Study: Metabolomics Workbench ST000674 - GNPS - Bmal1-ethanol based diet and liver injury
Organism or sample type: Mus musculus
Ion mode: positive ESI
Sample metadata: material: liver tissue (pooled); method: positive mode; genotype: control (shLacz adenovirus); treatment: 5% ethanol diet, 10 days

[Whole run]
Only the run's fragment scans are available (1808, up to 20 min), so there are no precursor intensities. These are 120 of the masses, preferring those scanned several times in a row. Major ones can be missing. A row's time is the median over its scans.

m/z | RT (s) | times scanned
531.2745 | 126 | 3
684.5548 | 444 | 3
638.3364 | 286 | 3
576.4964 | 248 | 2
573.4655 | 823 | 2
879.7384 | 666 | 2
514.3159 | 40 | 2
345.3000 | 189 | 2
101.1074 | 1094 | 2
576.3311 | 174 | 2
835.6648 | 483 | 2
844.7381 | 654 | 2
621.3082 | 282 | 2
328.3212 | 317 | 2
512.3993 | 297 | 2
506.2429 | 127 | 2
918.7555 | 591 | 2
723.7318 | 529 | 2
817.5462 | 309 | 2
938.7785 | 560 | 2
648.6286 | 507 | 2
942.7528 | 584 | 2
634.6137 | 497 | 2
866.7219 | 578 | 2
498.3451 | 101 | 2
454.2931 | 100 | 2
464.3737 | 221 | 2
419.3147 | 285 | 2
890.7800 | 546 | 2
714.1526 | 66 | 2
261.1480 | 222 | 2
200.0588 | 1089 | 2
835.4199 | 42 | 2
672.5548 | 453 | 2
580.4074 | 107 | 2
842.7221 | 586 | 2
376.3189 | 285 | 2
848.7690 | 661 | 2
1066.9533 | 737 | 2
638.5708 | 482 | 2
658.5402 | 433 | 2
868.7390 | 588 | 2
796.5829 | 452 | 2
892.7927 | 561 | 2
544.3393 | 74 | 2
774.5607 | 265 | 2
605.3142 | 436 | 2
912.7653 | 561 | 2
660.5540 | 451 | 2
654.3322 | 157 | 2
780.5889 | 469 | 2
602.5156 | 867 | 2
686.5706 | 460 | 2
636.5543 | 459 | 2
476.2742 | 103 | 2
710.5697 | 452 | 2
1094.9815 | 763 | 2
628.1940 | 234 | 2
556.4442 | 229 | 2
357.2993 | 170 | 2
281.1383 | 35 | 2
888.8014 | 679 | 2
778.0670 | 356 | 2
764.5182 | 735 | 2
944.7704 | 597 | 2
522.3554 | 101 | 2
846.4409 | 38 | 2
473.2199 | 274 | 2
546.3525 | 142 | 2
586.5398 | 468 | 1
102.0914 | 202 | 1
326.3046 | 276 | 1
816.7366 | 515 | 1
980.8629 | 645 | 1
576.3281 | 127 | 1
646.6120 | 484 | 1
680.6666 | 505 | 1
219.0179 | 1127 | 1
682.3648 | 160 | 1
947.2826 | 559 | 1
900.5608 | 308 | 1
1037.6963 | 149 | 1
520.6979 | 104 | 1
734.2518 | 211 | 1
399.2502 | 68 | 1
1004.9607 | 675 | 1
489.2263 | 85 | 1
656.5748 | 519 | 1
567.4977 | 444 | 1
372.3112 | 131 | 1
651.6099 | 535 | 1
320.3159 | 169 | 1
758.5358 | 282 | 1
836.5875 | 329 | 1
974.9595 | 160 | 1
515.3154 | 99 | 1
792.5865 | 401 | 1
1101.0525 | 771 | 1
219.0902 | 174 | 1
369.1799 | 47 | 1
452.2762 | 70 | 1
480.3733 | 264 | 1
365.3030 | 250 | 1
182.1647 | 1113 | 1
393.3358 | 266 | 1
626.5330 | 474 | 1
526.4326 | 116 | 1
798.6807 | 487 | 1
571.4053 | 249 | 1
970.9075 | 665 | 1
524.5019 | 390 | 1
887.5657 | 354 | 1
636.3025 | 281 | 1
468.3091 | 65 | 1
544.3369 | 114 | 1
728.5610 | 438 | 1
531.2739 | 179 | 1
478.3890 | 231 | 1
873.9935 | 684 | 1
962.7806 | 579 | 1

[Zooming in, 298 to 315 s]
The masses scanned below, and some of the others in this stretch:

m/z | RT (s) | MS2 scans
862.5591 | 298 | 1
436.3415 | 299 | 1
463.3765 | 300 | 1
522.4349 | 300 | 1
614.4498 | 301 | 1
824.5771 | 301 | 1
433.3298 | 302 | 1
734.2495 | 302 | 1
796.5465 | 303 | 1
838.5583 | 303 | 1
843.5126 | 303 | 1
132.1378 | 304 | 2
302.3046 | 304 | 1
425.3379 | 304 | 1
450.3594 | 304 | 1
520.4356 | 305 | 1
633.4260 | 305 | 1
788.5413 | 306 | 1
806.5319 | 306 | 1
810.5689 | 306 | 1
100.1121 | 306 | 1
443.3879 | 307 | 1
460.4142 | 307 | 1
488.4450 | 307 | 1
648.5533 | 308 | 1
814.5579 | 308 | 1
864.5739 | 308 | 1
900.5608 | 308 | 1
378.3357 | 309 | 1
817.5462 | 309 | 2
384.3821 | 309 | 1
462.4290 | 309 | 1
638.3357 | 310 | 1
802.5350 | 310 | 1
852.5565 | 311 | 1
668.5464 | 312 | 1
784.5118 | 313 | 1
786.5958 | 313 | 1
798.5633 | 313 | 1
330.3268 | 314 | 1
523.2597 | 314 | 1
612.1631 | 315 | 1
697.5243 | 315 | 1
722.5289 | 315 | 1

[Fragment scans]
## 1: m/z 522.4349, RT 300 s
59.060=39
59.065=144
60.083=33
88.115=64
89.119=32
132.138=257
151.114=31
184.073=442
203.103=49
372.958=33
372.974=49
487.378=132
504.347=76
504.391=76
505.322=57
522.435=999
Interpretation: Low-mass fragments fit 132.138 C7H18NO+, 59.060 C2H7N2+. No confident formula. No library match.

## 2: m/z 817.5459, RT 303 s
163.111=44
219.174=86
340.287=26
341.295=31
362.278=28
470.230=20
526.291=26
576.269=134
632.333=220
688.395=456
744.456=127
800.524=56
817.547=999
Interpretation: Tentative composition C48H73N4O7+. A better scan would help confirm this.
Peak formulas, by exact mass:
  817.547: C48H73N4O7+ precursor
  800.524: C48H70N3O7+
  744.456: C44H62N3O7+
  688.395: C40H54N3O7+
  632.333: C36H46N3O7+
  576.269: C32H38N3O7+
  526.291: C29H40N3O6+
  470.230: C25H32N3O6+
  341.295: C23H37N2+
  340.287: C20H38NO3+
  219.174: C15H23O+
  163.111: C11H15O+

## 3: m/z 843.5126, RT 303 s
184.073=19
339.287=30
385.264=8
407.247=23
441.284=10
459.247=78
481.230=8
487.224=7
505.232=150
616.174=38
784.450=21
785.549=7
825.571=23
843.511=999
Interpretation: C46H77NaO10P+; most likely C46H77O10P as [M+Na]+. No structure assigned. Likely class: Glycerophospholipids.
Peak formulas, by exact mass:
  843.511: C46H77NaO10P+ precursor
  505.232: C25H39NaO7P+
  339.287: C19H40NaO3+

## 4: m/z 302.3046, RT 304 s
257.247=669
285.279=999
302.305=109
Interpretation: Composition C18H40NO2+; not identified further. Likely class: Fatty Acyls.
Peak formulas, by exact mass:
  302.305: C18H40NO2+ precursor
  285.279: C18H37O2+
  257.247: C16H33O2+

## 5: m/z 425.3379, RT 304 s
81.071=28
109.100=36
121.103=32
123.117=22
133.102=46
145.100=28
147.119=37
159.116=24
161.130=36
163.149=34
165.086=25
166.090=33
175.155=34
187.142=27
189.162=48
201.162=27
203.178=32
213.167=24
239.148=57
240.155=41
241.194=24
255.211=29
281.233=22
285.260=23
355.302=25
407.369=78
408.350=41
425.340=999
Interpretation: Low-mass fragments fit 163.149 C12H19+, 133.102 C10H13+, 123.117 C9H15+. No confident formula. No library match.

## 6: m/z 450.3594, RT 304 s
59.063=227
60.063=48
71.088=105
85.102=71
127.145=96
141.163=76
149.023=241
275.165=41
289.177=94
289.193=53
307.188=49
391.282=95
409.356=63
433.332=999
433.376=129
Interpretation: Low-mass fragments fit 141.163 C10H21+, 85.102 C6H13+. Ranked ion formulas (unconfirmed): C27H48NO4+, score 0.30. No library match.

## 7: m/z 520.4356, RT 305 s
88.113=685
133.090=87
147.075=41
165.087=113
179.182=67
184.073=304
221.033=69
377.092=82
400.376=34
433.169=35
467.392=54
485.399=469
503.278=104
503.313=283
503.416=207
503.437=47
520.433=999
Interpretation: Precursor loses H2O + NH3 to 485.399. Low-mass fragments fit 88.113 C5H14N+. No confident formula. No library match.

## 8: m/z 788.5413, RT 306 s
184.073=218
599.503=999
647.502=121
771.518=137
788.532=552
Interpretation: Composition C42H79NO10P+; not identified further. Likely class: Glycerophospholipids.
Peak formulas, by exact mass:
  771.518: C42H76O10P+
  647.502: C36H72O7P+
  599.503: C39H67O4+
  184.073: C5H15NO4P+

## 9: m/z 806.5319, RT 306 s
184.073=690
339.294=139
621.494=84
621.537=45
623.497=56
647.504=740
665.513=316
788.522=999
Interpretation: Tentative composition C45H77NO9P+. Likely class: Glycerophospholipids.
Peak formulas, by exact mass:
  788.522: C45H75NO8P+
  621.537: C39H74O3P+
  339.294: C24H37N+•
  184.073: C5H15NO4P+

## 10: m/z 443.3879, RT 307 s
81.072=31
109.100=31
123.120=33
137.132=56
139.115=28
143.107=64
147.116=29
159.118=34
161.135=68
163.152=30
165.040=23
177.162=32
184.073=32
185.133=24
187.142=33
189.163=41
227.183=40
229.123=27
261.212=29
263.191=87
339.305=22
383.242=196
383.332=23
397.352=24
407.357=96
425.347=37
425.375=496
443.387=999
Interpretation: Composition C30H51O2+; not identified further.

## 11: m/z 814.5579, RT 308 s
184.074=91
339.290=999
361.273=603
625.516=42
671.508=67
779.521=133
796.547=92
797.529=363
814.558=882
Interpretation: C44H81NO10P+; most likely C44H77O10P as [M+NH4]+. No structure assigned. Likely class: Glycerophospholipids.
Peak formulas, by exact mass:
  814.558: C44H81NO10P+ precursor
  796.547: C44H79NO9P+
  779.521: C44H76O9P+
  361.273: C23H37O3+
  339.290: C21H39O3+
  184.074: C5H15NO4P+

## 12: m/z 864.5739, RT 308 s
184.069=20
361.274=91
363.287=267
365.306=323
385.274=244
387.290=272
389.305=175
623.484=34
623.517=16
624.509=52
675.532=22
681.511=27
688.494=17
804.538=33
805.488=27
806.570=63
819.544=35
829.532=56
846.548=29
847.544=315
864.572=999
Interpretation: Tentative composition C48H83NO10P+.
Peak formulas, by exact mass:
  864.572: C48H83NO10P+ precursor
  819.544: C46H78NO9P+•
  806.570: C46H81NO8P+
  688.494: C37H71NO8P+
  389.305: C25H41O3+
  387.290: C25H39O3+
  365.306: C23H41O3+
  361.274: C23H37O3+

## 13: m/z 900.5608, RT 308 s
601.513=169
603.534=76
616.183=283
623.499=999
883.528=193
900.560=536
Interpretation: phosphatidylinositol; PI 38:6; C47H79O13P; [M+NH4]+.
Peak formulas, by exact mass:
  900.560: C47H83NO13P+ precursor
  603.534: C39H71O4+

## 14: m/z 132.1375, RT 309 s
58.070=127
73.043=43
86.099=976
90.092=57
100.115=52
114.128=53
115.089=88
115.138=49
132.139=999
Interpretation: Tentative composition C7H18NO+. This spectrum alone may not be enough to confirm it. Some main peaks are unassigned, so the spectrum may be mixed.

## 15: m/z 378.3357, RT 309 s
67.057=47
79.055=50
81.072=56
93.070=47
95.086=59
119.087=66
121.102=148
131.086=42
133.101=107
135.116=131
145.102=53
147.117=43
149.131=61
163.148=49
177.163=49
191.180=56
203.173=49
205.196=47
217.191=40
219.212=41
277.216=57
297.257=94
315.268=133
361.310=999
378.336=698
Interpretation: Composition C24H44NO2+; not identified further.
Peak formulas, by exact mass:
  378.336: C24H44NO2+ precursor
  361.310: C24H41O2+
  315.268: C22H35O+
  297.257: C22H33+
  277.216: C18H29O2+
  219.212: C16H27+
  205.196: C15H25+
  191.180: C14H23+
  163.148: C12H19+
  147.117: C11H15+
  145.102: C11H13+
  133.101: C10H13+
  131.086: C10H11+
  121.102: C9H13+
  119.087: C9H11+
  95.086: C7H11+
  93.070: C7H9+
  79.055: C6H7+

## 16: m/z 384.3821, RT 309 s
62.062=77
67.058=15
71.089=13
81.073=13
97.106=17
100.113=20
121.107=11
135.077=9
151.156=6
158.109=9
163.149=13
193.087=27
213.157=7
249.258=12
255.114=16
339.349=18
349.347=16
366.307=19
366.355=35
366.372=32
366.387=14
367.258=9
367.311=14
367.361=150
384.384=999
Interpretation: Composition C24H50NO2+; not identified further.

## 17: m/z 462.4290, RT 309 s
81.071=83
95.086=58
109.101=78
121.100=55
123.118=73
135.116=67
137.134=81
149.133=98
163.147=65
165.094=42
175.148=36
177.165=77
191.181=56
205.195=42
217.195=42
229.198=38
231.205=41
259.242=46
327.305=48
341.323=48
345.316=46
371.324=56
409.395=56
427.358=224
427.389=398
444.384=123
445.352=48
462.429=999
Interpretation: Tentative composition C30H56NO2+.

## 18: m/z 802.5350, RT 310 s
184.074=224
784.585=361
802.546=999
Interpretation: Fragments are those of a phosphatidylcholine. Mass fits PC 38:8, C46H76NO8P, as [M+H]+.
Peak formulas, by exact mass:
  802.546: C46H77NO8P+ precursor
  184.074: C5H15NO4P+

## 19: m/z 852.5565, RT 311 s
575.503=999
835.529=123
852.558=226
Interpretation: C43H83NO13P+; most likely C43H79O13P as [M+NH4]+. No structure assigned. Likely class: Glycerophospholipids.
Peak formulas, by exact mass:
  852.558: C43H83NO13P+ precursor
  575.503: C37H67O4+

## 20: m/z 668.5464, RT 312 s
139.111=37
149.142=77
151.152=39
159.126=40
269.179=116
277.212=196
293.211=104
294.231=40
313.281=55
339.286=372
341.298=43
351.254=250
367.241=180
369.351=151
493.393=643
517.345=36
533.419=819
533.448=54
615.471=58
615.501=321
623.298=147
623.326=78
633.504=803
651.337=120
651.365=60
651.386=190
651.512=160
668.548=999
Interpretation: Tentative composition C39H74NO7+. This spectrum alone may not be enough to confirm it.

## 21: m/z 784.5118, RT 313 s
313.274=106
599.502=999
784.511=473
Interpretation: Fragments are those of a phosphatidylserine. Mass fits PS 36:4, C42H74NO10P, as [M+H]+.
Peak formulas, by exact mass:
  784.511: C42H75NO10P+ precursor
  599.502: C39H67O4+
  313.274: C19H37O3+

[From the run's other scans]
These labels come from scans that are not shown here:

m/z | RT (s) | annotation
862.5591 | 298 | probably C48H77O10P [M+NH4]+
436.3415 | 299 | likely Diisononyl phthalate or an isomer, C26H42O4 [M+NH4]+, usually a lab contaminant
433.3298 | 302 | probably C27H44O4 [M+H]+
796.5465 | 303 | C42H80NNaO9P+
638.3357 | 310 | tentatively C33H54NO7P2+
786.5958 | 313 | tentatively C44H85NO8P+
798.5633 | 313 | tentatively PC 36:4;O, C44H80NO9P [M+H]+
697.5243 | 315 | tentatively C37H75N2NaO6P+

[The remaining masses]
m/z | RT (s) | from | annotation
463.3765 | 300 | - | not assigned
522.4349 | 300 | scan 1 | not assigned
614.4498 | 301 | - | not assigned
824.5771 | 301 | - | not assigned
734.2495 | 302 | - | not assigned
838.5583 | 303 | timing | probably [M+NH4]+ of the molecule that gives 843.5126 (C46H77O10P)
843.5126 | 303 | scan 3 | probably C46H77O10P [M+Na]+
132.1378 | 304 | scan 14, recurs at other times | tentatively C7H18NO+ (the spectrum may be mixed) (perhaps background, or a peak's tail)
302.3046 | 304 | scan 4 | C18H40NO2+
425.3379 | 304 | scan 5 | not assigned
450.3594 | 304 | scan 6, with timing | probably [M+NH4]+ of the molecule that gives 433.3298 (C27H44O4)
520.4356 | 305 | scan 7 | not assigned
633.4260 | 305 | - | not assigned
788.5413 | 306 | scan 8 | C42H79NO10P+
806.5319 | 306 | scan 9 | tentatively C45H77NO9P+
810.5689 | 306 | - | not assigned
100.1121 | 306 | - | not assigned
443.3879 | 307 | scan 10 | probably C30H51O2+
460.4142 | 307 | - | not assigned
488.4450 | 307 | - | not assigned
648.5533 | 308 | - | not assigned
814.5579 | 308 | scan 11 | probably C44H77O10P [M+NH4]+
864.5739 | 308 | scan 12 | tentatively C48H83NO10P+
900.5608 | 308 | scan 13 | PI 38:6, C47H79O13P [M+NH4]+
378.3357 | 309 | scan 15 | C24H44NO2+
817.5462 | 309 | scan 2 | tentatively C48H73N4O7+
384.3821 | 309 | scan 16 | probably C24H50NO2+
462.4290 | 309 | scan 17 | tentatively C30H56NO2+
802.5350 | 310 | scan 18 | PC 38:8, C46H76NO8P [M+H]+
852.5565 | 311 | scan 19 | probably C43H79O13P [M+NH4]+
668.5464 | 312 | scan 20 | tentatively C39H74NO7+
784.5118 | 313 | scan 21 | PS 36:4, C42H74NO10P [M+H]+
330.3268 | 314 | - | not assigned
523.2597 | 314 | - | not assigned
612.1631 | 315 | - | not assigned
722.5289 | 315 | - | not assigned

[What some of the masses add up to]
- At 302 s, 2 masses probably come from one molecule, C27H44O4: 433.3298 [M+H]+ and 450.3594 [M+NH4]+.
- At 303 s, 2 masses probably come from one molecule, C46H77O10P: 843.5126 [M+Na]+ and 838.5583 [M+NH4]+.